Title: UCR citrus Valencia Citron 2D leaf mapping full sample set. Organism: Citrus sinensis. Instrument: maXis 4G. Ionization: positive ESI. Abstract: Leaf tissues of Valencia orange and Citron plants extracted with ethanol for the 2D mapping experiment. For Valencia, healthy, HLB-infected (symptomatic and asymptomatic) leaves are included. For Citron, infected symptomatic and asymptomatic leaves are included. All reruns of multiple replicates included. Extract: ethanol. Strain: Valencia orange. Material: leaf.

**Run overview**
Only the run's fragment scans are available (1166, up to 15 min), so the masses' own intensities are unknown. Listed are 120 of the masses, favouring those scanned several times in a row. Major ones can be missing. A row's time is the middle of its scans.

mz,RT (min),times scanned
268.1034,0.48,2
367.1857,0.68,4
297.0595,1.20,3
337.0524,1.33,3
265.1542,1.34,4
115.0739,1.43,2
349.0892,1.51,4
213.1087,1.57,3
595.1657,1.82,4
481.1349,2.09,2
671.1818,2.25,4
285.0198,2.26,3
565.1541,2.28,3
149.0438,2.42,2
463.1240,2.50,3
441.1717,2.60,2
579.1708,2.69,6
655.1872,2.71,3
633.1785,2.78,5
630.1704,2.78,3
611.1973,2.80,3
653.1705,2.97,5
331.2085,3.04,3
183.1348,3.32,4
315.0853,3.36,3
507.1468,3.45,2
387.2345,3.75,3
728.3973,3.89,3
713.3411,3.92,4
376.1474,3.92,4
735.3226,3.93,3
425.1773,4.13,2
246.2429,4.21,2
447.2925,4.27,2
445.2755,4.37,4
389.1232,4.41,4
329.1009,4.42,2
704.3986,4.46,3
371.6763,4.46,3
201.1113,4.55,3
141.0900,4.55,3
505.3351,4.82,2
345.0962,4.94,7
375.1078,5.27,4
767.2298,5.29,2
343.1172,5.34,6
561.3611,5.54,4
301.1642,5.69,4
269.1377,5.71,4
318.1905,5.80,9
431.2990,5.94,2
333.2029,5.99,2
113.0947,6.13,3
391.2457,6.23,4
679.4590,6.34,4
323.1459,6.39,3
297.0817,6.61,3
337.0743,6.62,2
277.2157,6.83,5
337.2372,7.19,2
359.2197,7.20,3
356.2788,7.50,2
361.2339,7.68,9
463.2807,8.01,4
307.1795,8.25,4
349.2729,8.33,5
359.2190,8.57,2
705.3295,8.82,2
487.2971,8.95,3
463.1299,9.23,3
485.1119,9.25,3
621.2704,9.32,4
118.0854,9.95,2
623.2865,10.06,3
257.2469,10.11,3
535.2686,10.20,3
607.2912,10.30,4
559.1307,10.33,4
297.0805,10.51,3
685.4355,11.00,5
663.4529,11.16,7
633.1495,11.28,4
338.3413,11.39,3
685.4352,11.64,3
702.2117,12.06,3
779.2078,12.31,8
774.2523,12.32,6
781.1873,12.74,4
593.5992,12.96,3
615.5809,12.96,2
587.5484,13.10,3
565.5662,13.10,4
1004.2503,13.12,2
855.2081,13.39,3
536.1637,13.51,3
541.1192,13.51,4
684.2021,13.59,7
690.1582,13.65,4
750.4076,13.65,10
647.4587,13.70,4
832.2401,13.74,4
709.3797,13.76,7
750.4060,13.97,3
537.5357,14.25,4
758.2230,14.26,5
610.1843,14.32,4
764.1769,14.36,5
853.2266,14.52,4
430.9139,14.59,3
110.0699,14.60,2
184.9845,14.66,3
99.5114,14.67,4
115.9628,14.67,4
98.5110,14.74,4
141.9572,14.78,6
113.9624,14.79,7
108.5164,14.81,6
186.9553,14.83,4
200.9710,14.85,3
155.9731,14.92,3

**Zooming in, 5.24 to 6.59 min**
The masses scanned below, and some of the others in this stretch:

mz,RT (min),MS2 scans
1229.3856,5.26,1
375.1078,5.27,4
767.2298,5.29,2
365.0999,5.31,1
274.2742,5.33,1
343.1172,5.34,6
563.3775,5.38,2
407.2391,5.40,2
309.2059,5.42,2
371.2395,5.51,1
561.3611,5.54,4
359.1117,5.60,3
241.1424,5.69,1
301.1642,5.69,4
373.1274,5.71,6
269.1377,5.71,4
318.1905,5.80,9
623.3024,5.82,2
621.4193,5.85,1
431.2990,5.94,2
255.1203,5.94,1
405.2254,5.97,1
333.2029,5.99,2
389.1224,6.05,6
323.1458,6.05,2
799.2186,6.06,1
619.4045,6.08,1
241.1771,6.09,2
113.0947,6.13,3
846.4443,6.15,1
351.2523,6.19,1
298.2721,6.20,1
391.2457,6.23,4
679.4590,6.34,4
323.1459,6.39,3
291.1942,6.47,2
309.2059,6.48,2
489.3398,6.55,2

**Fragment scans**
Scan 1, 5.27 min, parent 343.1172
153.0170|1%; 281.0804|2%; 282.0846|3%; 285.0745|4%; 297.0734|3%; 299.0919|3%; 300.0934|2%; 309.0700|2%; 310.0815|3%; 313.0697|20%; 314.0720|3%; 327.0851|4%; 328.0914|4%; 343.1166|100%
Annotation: Assigned ions: 327.0851 C18H15O6+, 313.0697 C17H13O6+, 297.0734 C17H13O5+, 285.0745 C16H13O5+. Level 3: C19H18O6 | [M+H]+ | Scutellarein tetramethyl ether or isomer | COc1ccc(-c2cc(=O)c3c(OC)c(OC)c(OC)cc3o2)cc1. Belongs to Flavonoids.

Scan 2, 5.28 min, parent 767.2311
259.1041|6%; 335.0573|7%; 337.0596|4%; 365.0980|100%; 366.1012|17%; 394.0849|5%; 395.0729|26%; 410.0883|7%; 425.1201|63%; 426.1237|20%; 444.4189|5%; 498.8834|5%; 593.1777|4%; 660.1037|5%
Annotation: Ion formula C40H40NaO14+; adduct and structure open. (p = 0.96).
Possible structures for C20H20O7 [2M+Na]+ (probability):
  Tangeritin, COc1ccc(-c2cc(=O)c3c(OC)c(OC)c(OC)c(OC)c3o2)cc1 0.17
  something else 0.83

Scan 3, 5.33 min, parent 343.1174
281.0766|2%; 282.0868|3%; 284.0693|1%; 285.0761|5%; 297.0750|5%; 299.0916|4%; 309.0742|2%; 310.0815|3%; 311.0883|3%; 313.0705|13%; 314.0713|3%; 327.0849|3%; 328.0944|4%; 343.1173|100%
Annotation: Tentative: Scutellarein tetramethyl ether (C19H18O6, [M+H]+), COc1ccc(-c2cc(=O)c3c(OC)c(OC)c(OC)cc3o2)cc1, or a close isomer. Belongs to Flavonoids.

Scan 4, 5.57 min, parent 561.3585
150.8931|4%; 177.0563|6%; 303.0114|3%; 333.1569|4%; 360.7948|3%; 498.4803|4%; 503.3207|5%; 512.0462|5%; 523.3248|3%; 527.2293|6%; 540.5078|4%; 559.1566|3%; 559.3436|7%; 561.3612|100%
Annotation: Tentative composition C27H54NaO10+. This ion alone may not settle the call.

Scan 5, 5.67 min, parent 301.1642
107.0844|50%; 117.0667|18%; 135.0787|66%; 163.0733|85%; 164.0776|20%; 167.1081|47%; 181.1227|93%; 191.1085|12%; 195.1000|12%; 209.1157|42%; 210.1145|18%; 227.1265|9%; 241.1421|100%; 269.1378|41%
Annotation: Assigned product ions: 241.1421 C13H21O4+, 181.1227 C11H17O2+, 135.0787 C9H11O+. Ion C15H25O6+, likely [M+H]+ of C15H24O6; structure open. (p = 0.96)

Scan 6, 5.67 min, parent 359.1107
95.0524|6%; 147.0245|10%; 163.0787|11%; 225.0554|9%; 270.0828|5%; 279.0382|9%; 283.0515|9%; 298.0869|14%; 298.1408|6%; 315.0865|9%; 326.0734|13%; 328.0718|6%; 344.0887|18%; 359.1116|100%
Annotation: Assigned product ions: 315.0865 C17H15O6+, 225.0554 C14H9O3+. Tentative composition C19H19O7+.

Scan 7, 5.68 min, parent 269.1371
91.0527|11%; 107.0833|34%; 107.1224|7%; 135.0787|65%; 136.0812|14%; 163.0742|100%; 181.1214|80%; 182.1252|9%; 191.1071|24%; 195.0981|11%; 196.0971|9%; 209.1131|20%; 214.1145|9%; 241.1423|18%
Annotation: Ion C14H21O5+, likely [M+H]+ of C14H20O5; structure open. A better scan would help confirm this. (p = 0.76)

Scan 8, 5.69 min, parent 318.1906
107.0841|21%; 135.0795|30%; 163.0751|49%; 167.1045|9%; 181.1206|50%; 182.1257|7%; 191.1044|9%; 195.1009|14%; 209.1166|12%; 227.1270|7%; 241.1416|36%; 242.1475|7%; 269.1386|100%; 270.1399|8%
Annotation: Fragments: 269.1386 C14H21O5+, 181.1206 C11H17O2+, 163.0751 C10H11O2+. Ion C15H28NO6+, likely [M+NH4]+ of C15H24O6; structure open. (p = 0.95)

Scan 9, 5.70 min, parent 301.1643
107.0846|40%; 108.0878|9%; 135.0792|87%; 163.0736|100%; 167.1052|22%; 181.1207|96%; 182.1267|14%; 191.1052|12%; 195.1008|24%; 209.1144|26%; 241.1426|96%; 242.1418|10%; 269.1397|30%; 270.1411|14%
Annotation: Fragment formulas: 241.1426 C13H21O4+, 181.1207 C11H17O2+, 163.0736 C10H11O2+. Ion C15H25O6+, likely [M+H]+ of C15H24O6; structure open. (p = 0.97)

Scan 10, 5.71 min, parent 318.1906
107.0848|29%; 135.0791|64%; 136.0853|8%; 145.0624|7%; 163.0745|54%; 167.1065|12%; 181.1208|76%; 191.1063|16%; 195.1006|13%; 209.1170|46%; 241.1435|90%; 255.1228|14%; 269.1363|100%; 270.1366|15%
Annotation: Fragments: 269.1363 C14H21O5+, 241.1435 C13H21O4+, 209.1170 C12H17O3+, 181.1208 C11H17O2+, 163.0745 C10H11O2+, 135.0791 C9H11O+. Ion C15H28NO6+, likely [M+NH4]+ of C15H24O6; structure open. (p = 0.95)

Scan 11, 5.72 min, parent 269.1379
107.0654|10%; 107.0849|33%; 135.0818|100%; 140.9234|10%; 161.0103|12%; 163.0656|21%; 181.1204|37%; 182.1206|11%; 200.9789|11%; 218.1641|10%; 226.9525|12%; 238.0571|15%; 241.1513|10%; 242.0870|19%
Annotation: Ion formula C14H21O5+; adduct and structure open. A better scan would help confirm this.

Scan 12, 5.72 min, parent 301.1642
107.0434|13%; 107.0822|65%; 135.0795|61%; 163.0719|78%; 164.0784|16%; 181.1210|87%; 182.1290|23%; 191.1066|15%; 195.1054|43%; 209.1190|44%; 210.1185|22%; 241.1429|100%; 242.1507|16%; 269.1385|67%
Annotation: Ion C15H25O6+, likely [M+H]+ of C15H24O6; structure open. A better scan would help confirm this. (p = 0.91)

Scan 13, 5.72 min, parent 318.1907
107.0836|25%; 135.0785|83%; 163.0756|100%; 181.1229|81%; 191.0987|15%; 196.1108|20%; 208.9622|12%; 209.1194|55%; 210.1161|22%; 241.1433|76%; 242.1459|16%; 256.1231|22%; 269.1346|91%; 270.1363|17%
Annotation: Ion formula C15H28NO6+; adduct and structure open. A better scan would help confirm this. Much of the strong signal is not assigned to this ion.

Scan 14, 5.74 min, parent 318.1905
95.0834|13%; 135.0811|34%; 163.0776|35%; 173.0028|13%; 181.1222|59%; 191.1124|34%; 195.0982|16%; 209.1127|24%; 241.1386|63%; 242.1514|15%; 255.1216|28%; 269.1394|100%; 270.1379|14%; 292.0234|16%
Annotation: Ion formula C15H28NO6+; adduct and structure open. A better scan would help confirm this. Much of the strong signal is not assigned to this ion.

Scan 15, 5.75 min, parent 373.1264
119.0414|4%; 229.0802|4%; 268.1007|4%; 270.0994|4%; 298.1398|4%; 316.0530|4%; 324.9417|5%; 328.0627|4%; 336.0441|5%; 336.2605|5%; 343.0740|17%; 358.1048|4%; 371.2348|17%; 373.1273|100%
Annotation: Ion formula C20H21O7+; adduct and structure open. A better scan would help confirm this.

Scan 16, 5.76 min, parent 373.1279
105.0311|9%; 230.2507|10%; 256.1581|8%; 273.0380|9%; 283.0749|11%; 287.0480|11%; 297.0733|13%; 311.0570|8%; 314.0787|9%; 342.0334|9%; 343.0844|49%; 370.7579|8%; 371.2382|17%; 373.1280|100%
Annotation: Fragment formulas: 297.0733 C17H13O5+, 283.0749 C20H11O2+, 273.0380 C14H9O6+. Tentative composition C20H21O7+.

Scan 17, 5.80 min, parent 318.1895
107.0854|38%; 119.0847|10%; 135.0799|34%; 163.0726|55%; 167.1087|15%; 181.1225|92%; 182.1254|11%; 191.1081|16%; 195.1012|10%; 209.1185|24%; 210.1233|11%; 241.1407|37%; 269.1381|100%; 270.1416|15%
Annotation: Ion C15H28NO6+, likely [M+NH4]+ of C15H24O6; structure open. A better scan would help confirm this. (p = 0.92)

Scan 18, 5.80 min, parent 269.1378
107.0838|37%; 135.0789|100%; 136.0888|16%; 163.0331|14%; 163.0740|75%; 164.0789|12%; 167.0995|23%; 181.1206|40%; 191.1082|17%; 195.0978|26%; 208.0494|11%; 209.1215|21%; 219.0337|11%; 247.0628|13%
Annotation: Ion C14H21O5+, likely [M+H]+ of C14H20O5; structure open. A better scan would help confirm this. (p = 0.72).
Possible structures (probability):
  CCC(C)(C(=O)CC1C(=O)OC(C)(O)C1C)C(=O)OC as [M+H-H2O]+ 0.12
  methyl 5-[5-(3-methoxy-3-oxopropyl)furan-2-yl]pentanoate, COC(=O)CCCCc1ccc(CCC(=O)OC)o1 as [M+H]+ 0.11
  CCCc1oc(CCC(=O)OC)c(C(=O)OC)c1C as [M+H]+ 0.09
  something else 0.68

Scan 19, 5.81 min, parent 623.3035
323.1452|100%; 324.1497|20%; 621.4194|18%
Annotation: Elutes with scan 8, and the two masses fit one molecule, C15H24O6, as [M+NH4]+ there and [2M+Na]+ here. So this ion is probably C30H48NaO12+.

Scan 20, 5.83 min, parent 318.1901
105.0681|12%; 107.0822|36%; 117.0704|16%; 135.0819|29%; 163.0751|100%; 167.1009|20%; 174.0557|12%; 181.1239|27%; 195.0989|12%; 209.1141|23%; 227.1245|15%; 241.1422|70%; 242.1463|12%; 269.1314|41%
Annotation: Ion formula C15H28NO6+; adduct and structure open. A better scan would help confirm this.

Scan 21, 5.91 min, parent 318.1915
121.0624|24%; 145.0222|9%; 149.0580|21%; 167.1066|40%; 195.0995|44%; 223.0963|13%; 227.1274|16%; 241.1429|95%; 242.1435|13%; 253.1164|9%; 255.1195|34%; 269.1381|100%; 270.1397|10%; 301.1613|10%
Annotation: Ion C15H28NO6+, likely [M+NH4]+ of C15H24O6; structure open. A better scan would help confirm this. (p = 0.92)

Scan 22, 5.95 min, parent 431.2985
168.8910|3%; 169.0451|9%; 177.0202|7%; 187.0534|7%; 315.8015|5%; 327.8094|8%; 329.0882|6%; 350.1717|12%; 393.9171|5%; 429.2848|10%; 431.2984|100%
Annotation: Tentative composition C21H44NaO7+. This ion alone may not settle the call.

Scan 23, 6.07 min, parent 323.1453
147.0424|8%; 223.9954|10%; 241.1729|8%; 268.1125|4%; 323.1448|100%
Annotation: Tentative composition C15H24NaO6+. This ion alone may not settle the call.

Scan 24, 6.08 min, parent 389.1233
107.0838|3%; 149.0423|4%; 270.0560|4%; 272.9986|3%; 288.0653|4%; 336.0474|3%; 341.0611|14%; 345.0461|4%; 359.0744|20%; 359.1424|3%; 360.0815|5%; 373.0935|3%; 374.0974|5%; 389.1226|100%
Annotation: Fragments: 373.0935 C19H17O8+, 359.0744 C18H15O8+. Ion C20H21O8+, likely [M+H]+ of C20H20O8; structure open.

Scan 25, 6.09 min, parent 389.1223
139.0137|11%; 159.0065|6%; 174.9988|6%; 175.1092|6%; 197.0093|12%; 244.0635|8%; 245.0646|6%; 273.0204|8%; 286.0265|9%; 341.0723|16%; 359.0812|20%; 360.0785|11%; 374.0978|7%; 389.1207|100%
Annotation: Ion formula C20H21O8+; adduct and structure open. A better scan would help confirm this.

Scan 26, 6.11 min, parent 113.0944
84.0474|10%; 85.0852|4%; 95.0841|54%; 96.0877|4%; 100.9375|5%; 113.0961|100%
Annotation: Ion C7H13O+, likely [M+H]+ of C7H12O; structure open. (p = 0.81)

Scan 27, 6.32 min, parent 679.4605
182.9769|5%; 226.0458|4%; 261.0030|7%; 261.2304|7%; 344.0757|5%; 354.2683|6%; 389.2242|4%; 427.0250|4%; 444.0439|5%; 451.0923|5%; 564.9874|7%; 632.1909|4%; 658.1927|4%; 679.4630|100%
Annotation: Tentative composition C33H68NaO12+. This ion alone may not settle the call.

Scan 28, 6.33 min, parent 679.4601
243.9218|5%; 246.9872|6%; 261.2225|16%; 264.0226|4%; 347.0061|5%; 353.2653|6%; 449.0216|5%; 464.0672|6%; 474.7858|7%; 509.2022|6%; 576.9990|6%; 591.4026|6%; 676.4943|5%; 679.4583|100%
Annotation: Tentative composition C33H68NaO12+. This ion alone may not settle the call.

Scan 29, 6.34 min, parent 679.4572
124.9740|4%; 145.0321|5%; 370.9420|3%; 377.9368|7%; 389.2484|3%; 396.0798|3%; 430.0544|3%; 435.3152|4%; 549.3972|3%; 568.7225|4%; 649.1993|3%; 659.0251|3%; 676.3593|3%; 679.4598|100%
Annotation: Tentative composition C33H68NaO12+. This ion alone may not settle the call.

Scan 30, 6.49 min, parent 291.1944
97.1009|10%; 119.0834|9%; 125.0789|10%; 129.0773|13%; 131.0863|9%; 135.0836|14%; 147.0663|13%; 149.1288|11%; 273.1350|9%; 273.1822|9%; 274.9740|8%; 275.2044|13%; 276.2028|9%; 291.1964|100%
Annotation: Tentative composition C18H27O3+. A better scan would help confirm this.

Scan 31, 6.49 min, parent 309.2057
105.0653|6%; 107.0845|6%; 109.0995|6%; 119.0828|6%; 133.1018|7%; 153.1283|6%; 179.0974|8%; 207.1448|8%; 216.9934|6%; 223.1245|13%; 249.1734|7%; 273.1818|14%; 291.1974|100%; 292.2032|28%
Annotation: Fragments: 273.1818 C18H25O2+, 133.1018 C10H13+. Ion C18H29O4+, likely [M+H]+ of C18H28O4; structure open.

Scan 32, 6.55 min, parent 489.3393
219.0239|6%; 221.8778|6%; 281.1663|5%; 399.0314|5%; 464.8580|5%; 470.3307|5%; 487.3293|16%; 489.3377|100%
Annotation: Tentative composition C24H50NaO8+. This ion alone may not settle the call.

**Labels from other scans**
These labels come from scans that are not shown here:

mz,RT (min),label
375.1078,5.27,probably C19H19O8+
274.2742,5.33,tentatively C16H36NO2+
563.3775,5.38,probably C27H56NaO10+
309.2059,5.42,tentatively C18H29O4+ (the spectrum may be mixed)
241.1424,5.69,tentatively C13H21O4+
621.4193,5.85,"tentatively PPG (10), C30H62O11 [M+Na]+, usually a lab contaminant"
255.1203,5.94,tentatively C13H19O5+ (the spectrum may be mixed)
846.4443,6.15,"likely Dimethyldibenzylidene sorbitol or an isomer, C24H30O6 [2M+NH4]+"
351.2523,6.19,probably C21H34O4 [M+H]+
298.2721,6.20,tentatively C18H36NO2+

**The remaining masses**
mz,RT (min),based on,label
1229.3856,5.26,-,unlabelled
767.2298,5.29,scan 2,C40H40NaO14+
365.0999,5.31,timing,probably [M+Na]+ of the molecule that gives 343.1172 (tentatively Scutellarein tetramethyl ether or an isomer)
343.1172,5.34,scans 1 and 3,"tentatively Scutellarein tetramethyl ether or an isomer, C19H18O6 [M+H]+"
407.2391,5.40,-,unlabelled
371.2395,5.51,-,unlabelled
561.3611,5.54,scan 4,tentatively C27H54NaO10+
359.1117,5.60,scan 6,tentatively C19H19O7+
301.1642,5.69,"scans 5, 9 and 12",probably C15H24O6 [M+H]+
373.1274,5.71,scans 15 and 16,probably C20H21O7+
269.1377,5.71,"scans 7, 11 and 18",probably C14H20O5 [M+H]+
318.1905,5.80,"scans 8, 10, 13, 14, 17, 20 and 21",probably C15H24O6 [M+NH4]+
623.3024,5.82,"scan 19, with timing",probably [2M+Na]+ of the molecule that gives 318.1905 (C15H24O6)
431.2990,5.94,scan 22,tentatively C21H44NaO7+
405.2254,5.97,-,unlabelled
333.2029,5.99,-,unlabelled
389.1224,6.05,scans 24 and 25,probably C20H20O8 [M+H]+
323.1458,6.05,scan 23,tentatively C15H24NaO6+
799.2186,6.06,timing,probably [2M+Na]+ of the molecule that gives 389.1224 (C20H20O8)
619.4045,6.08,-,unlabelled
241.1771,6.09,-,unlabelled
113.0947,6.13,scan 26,probably C7H12O [M+H]+
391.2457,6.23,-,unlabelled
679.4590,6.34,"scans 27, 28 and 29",tentatively C33H68NaO12+
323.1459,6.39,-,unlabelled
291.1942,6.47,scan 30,tentatively C18H27O3+
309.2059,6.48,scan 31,probably C18H28O4 [M+H]+
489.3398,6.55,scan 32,tentatively C24H50NaO8+

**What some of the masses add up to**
- At 5.34 min, 2 masses probably come from one molecule, tentatively Scutellarein tetramethyl ether or an isomer (C19H18O6): 343.1172 [M+H]+ and 365.0999 [M+Na]+.
- At 5.80 min, 2 masses probably come from one molecule, C15H24O6: 318.1905 [M+NH4]+ and 623.3024 [2M+Na]+.
- At 6.05 min, 2 masses probably come from one molecule, C20H20O8: 389.1224 [M+H]+ and 799.2186 [2M+Na]+.